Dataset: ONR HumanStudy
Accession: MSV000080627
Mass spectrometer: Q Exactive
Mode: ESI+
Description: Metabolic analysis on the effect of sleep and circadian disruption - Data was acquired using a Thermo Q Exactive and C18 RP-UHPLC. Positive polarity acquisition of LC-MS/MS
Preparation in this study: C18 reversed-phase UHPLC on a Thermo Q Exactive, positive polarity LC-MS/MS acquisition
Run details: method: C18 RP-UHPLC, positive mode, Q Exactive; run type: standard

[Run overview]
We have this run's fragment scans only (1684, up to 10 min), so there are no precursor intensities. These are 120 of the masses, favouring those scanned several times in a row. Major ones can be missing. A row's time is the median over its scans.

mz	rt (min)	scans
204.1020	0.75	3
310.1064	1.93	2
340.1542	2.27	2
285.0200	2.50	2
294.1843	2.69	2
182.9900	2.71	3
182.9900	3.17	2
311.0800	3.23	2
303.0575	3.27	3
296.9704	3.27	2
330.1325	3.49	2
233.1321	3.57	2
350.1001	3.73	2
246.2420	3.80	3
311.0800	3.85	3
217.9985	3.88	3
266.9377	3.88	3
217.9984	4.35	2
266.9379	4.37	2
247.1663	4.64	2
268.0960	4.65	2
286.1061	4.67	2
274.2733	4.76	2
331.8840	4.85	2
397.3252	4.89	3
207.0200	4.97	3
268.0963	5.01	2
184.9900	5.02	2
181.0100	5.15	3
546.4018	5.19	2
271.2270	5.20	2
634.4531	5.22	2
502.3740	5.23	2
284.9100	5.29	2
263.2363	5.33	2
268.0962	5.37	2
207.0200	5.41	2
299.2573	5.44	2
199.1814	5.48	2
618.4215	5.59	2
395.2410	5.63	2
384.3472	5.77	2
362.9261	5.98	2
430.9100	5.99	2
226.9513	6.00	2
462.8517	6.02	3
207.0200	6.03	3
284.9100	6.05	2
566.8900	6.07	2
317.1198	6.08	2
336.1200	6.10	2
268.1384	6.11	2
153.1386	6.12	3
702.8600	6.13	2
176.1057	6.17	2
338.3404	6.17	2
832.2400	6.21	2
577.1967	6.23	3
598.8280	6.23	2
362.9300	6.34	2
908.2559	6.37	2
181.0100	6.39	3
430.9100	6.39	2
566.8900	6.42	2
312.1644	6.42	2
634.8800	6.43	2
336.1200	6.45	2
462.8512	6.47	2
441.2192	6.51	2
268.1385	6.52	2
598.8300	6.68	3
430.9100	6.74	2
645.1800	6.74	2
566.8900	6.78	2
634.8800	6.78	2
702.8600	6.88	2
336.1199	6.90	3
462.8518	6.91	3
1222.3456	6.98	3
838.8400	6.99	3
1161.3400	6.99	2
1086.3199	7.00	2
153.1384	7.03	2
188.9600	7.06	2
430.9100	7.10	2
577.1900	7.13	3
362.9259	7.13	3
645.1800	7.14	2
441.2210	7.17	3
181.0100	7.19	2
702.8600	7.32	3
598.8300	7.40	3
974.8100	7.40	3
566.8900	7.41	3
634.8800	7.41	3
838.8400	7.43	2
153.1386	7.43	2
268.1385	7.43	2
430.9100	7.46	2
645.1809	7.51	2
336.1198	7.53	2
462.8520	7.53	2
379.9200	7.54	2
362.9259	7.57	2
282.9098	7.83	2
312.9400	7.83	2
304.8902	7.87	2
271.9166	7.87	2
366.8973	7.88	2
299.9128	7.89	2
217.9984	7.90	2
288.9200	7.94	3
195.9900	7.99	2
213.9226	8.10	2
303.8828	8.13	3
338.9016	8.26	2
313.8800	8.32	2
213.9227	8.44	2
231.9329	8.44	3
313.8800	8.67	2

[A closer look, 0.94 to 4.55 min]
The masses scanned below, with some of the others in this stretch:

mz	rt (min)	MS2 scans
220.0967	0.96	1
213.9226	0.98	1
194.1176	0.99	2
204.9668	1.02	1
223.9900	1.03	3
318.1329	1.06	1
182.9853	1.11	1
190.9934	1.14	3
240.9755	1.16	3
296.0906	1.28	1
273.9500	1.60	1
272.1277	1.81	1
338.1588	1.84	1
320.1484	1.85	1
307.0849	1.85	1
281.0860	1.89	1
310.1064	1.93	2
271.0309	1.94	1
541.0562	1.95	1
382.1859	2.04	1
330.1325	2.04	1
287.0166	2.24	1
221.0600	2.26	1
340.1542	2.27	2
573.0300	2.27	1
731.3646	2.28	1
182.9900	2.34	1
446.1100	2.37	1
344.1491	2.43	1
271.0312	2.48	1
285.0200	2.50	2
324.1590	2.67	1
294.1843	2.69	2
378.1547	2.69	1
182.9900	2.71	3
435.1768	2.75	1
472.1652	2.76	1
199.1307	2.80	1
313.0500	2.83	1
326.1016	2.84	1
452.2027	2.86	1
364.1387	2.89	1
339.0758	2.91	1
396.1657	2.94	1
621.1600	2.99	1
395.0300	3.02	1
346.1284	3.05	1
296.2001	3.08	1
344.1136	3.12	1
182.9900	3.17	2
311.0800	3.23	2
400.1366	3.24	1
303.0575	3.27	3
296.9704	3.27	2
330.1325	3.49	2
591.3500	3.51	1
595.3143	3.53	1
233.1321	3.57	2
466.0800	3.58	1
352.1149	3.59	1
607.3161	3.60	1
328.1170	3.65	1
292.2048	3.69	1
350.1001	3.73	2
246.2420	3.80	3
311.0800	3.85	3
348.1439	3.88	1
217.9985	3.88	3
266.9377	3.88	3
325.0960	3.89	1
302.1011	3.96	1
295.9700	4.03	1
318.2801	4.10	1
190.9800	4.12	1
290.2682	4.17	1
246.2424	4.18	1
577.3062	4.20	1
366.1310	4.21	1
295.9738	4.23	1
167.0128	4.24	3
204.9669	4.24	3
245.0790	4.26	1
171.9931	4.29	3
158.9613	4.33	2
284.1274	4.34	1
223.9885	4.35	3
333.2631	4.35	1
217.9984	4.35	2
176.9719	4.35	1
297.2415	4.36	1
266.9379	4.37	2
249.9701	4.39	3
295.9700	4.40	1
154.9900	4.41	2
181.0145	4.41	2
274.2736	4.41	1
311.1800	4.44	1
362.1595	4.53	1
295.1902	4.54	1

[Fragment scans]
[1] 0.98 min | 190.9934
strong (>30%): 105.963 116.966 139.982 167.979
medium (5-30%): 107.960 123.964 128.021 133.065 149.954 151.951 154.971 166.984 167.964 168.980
Reads as inorganic or metal-containing ion.

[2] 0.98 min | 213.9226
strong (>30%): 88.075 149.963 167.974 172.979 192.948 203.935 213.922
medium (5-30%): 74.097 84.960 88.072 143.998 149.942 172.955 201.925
Reads as inorganic or metal-containing ion.

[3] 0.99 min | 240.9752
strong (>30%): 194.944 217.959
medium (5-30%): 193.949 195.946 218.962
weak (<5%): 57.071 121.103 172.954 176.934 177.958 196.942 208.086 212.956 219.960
Reads as inorganic or metal-containing ion.

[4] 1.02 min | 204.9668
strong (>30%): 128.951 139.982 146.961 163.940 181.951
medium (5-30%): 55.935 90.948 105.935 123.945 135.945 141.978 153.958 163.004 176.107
Reads as inorganic or metal-containing ion.

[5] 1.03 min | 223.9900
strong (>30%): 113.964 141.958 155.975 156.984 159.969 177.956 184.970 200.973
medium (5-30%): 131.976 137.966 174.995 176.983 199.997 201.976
Reads as inorganic or metal-containing ion.

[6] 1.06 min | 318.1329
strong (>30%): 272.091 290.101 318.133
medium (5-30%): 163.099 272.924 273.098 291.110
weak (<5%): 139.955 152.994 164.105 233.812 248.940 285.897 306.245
C17H20NO5+; most likely C17H19NO5 as [M+H]+. No structure assigned.
Annotated peaks:
- 318.133: C17H20NO5+ (precursor)
- 291.110: C15H17NO5+•
- 290.101: C15H16NO5+
- 273.098: C15H15NO4+•
- 272.091: C15H14NO4+
- 163.099: C10H13NO+•

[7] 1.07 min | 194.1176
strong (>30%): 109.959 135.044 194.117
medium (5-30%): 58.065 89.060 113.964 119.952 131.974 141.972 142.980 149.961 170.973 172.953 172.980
Best ion formula, uncertain: C11H16NO2+.

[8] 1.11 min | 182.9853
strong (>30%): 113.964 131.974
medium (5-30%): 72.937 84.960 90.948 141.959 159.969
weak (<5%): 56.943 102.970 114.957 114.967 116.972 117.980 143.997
Reads as inorganic or metal-containing ion.

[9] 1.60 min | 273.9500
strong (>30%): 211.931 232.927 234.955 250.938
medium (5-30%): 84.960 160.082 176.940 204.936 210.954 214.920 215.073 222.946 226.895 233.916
Reads as inorganic or metal-containing ion.

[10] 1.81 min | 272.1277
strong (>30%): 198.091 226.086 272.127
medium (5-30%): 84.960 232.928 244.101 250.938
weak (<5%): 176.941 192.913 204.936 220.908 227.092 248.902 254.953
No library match. No confident formula. Losses from the precursor: C2H6O to 226.086.

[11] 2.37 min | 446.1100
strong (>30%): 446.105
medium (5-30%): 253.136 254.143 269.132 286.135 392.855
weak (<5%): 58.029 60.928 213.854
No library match. Tentative formulas, best first: C24H26Cl2NOS+, score 0.18.

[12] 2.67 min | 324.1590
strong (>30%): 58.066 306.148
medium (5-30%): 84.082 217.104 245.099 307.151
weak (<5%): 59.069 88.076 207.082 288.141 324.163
C20H22NO3+; most likely C20H21NO3 as [M+H]+. No structure assigned.
Annotated peaks:
- 324.163: C20H22NO3+ (precursor)
- 306.148: C20H20NO2+
- 84.082: C5H10N+
- 58.066: C3H8N+

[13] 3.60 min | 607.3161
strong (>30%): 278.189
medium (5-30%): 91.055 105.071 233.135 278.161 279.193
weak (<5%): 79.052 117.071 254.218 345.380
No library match. No confident formula.

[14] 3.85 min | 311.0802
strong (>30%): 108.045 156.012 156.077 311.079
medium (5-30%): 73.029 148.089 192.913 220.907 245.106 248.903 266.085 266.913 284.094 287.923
Tentatively Sulfadimethoxine, COc1cc(NS(=O)(=O)c2ccc(N)cc2)nc(OC)n1 (C12H14N4O4S, [M+H]+). Class: Benzene and substituted derivatives.
Possible structures for C12H14N4O4S [M+H]+ (probability):
- Sulfadimethoxine, COc1cc(NS(=O)(=O)c2ccc(N)cc2)nc(OC)n1 (0.67)
- sulphamoprine, COc1cc(OC)nc(NS(=O)(=O)c2ccc(N)cc2)n1 (0.19)
- Sulfadoxine, COc1ncnc(NS(=O)(=O)c2ccc(N)cc2)c1OC (0.07)
- other (0.07)
Annotated peaks:
- 311.079: C12H15N4O4S+ (precursor)
- 156.077: C6H10N3O2+
- 156.012: C6H6NO2S+
- 148.089: C10H12O+•
- 108.045: C6H6NO+
- 73.029: C3H5O2+

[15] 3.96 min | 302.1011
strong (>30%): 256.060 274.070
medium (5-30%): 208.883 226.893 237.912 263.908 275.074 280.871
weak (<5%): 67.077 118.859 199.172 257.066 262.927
C16H16NO5+; most likely C16H15NO5 as [M+H]+. No structure assigned. A better scan would help confirm this.
Possible structures for C16H15NO5 [M+H]+ (probability):
- CCOC(=O)c1cn2c3c(cc(OC)cc3c1=O)C(=O)CC2 (0.11)
- CCOC(=O)c1cn2c(cc1=O)-c1cc(O)c(O)cc1CC2 (0.10)
- other (0.79)
Annotated peaks:
- 274.070: C14H12NO5+
- 256.060: C14H10NO4+

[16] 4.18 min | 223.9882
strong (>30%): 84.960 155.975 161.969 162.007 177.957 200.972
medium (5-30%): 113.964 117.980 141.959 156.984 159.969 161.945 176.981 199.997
Reads as inorganic or metal-containing ion.

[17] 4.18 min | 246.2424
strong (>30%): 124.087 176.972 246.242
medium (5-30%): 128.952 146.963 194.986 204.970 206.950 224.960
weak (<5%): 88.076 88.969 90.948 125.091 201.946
Best ion formula, uncertain: C14H32NO2+. A better scan would help confirm this.

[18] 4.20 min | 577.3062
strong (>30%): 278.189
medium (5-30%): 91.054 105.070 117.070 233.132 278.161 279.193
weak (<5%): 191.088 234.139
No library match. No confident formula.

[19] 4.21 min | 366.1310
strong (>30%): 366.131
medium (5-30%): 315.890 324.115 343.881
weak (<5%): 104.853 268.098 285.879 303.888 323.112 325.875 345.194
Ion formula C19H21NNaO5+; adduct and structure open. This ion alone may not settle the call.

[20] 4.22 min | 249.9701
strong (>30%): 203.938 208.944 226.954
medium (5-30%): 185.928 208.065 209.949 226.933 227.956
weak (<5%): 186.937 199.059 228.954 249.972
Reads as inorganic or metal-containing ion.

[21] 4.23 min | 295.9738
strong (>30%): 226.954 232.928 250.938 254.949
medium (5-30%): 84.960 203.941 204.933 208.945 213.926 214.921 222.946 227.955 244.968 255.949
Reads as inorganic or metal-containing ion.

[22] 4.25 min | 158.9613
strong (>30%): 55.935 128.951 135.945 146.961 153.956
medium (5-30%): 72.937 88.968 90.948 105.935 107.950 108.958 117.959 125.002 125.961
Reads as salt cluster ion.

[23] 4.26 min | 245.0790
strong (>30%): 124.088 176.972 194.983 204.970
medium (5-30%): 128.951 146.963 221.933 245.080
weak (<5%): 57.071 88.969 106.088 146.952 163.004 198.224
Best ion formula, uncertain: C12H14NaO4+. This ion alone may not settle the call. Some main peaks are unassigned, so the spectrum may be mixed.

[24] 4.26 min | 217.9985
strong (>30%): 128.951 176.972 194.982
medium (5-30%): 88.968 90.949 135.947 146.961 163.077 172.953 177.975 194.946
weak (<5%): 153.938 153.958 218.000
Reads as inorganic or metal-containing ion.

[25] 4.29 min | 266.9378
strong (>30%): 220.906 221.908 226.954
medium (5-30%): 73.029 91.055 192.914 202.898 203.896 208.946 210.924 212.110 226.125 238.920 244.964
Reads as inorganic or metal-containing ion.

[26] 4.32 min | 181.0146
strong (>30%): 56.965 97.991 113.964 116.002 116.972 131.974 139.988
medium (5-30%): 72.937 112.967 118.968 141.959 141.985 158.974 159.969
Reads as inorganic or metal-containing ion.

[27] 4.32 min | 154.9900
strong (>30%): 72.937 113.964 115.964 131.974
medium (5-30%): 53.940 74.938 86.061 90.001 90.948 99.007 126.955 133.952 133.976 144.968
Reads as inorganic or metal-containing ion.

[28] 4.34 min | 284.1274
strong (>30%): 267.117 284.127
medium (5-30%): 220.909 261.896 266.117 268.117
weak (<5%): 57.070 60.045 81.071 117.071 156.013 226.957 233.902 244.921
Best ion formula, uncertain: C17H18NO3+. The call may need more than this one scan.

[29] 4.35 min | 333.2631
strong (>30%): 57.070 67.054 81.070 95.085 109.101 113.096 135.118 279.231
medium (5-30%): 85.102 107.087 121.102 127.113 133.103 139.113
C18H37O5+; most likely C18H36O5 as [M+H]+. No structure assigned. Class: Fatty Acyls.
Possible structures for C18H36O5 [M+H]+ (probability):
- 9,11,12-trihydroxyoctadecanoic acid, CCCCCCC(O)C(O)CC(O)CCCCCCCC(=O)O (0.09)
- 10,11,12-trihydroxyoctadecanoic acid, CCCCCCC(O)C(O)C(O)CCCCCCCCC(=O)O (0.06)
- 9,10,12-trihydroxyoctadecanoic acid, CCCCCCC(O)CC(O)C(O)CCCCCCCC(=O)O (0.05)
- other (0.80)
Annotated peaks:
- 279.231: C18H31O2+
- 113.096: C7H13O+
- 109.101: C8H13+
- 95.085: C7H11+
- 85.102: C6H13+
- 81.070: C6H9+
- 67.054: C5H7+
- 57.070: C4H9+

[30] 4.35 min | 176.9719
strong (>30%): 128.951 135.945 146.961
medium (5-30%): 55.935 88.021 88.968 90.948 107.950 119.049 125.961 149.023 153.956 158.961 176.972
Reads as inorganic or metal-containing ion.

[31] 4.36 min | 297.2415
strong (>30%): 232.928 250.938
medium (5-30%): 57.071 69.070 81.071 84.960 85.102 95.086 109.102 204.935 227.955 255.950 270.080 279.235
Ion formula C18H33O3+; adduct and structure open. Some main peaks are unassigned, so the spectrum may be mixed.

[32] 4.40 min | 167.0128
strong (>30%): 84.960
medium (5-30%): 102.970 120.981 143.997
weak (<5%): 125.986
Reads as inorganic or metal-containing ion.

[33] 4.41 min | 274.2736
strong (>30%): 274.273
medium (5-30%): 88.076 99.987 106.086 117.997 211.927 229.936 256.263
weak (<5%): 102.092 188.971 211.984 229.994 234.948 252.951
Ion formula C16H36NO2+; adduct and structure open.

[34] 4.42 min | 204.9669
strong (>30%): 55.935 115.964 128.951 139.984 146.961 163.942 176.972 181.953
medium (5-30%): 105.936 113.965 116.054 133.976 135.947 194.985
Reads as inorganic or metal-containing ion.

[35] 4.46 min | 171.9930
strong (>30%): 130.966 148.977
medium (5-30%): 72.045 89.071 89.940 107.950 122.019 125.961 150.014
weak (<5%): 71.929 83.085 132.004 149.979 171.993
Reads as inorganic or metal-containing ion.

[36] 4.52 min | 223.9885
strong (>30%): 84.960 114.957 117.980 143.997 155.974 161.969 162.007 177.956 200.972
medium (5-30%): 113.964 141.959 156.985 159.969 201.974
Reads as inorganic or metal-containing ion.

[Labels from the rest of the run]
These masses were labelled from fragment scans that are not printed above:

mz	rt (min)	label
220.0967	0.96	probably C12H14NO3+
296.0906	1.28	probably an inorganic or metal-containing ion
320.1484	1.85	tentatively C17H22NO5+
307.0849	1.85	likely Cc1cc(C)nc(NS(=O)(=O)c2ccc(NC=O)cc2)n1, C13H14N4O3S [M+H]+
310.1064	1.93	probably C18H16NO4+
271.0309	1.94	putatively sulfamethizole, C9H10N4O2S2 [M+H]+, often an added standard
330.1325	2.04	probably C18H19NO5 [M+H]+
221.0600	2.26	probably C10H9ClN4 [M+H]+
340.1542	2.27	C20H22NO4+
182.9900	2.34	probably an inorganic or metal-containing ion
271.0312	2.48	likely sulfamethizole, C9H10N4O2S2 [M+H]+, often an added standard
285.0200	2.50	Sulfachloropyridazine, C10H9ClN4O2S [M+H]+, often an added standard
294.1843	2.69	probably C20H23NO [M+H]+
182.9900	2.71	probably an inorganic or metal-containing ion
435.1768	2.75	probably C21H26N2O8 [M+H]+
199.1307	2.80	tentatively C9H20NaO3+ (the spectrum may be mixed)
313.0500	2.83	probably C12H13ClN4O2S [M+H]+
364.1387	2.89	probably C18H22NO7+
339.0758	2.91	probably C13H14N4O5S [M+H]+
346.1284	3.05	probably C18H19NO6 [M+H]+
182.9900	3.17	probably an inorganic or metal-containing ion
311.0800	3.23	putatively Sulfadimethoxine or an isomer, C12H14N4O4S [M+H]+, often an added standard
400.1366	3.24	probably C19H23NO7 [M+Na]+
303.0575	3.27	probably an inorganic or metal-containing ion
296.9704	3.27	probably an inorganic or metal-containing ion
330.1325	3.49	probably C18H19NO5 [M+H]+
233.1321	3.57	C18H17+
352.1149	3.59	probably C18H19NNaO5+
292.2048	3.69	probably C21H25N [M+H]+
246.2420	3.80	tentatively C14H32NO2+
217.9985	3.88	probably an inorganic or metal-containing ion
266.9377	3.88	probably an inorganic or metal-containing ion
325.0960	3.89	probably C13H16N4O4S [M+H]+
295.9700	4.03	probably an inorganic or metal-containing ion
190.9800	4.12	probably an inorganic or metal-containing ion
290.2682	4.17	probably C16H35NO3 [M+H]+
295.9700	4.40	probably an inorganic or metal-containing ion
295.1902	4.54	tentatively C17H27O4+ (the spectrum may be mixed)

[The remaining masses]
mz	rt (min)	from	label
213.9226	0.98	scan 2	probably an inorganic or metal-containing ion
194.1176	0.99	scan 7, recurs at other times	tentatively C11H16NO2+ (perhaps background, or a peak's tail)
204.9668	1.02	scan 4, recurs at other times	probably an inorganic or metal-containing ion (perhaps background, or a peak's tail)
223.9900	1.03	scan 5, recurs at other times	probably an inorganic or metal-containing ion (perhaps background, or a peak's tail)
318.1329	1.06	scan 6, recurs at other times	probably C17H19NO5 [M+H]+ (perhaps background, or a peak's tail)
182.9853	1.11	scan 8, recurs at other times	probably an inorganic or metal-containing ion (perhaps background, or a peak's tail)
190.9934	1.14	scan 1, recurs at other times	probably an inorganic or metal-containing ion (perhaps background, or a peak's tail)
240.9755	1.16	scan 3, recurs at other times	probably an inorganic or metal-containing ion (perhaps background, or a peak's tail)
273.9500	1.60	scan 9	probably an inorganic or metal-containing ion
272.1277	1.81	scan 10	unknown
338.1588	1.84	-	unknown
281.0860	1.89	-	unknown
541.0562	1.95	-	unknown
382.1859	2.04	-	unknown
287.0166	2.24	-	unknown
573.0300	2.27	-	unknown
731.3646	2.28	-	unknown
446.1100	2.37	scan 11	unknown
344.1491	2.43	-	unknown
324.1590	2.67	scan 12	probably C20H21NO3 [M+H]+
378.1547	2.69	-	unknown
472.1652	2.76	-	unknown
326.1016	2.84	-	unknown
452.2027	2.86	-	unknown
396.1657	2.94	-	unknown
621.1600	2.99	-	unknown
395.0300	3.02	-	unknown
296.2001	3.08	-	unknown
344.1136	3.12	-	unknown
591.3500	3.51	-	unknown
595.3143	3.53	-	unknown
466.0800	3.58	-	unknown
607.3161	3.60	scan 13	unknown
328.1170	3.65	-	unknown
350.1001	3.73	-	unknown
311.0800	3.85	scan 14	tentatively Sulfadimethoxine, C12H14N4O4S [M+H]+, often an added standard
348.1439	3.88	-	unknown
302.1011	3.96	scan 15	probably C16H15NO5 [M+H]+
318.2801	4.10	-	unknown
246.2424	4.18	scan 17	tentatively C14H32NO2+
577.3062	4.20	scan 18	unknown
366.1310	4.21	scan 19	probably C19H21NNaO5+
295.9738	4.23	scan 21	probably an inorganic or metal-containing ion
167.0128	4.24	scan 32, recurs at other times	probably an inorganic or metal-containing ion (perhaps background, or a peak's tail)
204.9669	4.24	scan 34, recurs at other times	probably an inorganic or metal-containing ion (perhaps background, or a peak's tail)
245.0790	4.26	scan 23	tentatively C12H14NaO4+ (the spectrum may be mixed)
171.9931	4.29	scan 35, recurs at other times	probably an inorganic or metal-containing ion (perhaps background, or a peak's tail)
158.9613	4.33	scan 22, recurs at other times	probably a salt cluster ion (perhaps background, or a peak's tail)
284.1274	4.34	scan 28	tentatively C17H18NO3+
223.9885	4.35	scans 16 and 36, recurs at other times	probably an inorganic or metal-containing ion (perhaps background, or a peak's tail)
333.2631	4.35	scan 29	probably C18H36O5 [M+H]+
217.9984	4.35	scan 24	probably an inorganic or metal-containing ion
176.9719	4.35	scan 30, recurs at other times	probably an inorganic or metal-containing ion (perhaps background, or a peak's tail)
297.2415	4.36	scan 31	probably C18H33O3+ (the spectrum may be mixed)
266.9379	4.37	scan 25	probably an inorganic or metal-containing ion
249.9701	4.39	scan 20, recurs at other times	probably an inorganic or metal-containing ion (perhaps background, or a peak's tail)
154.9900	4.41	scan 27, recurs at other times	probably an inorganic or metal-containing ion (perhaps background, or a peak's tail)
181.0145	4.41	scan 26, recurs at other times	probably an inorganic or metal-containing ion (perhaps background, or a peak's tail)
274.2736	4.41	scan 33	probably C16H36NO2+
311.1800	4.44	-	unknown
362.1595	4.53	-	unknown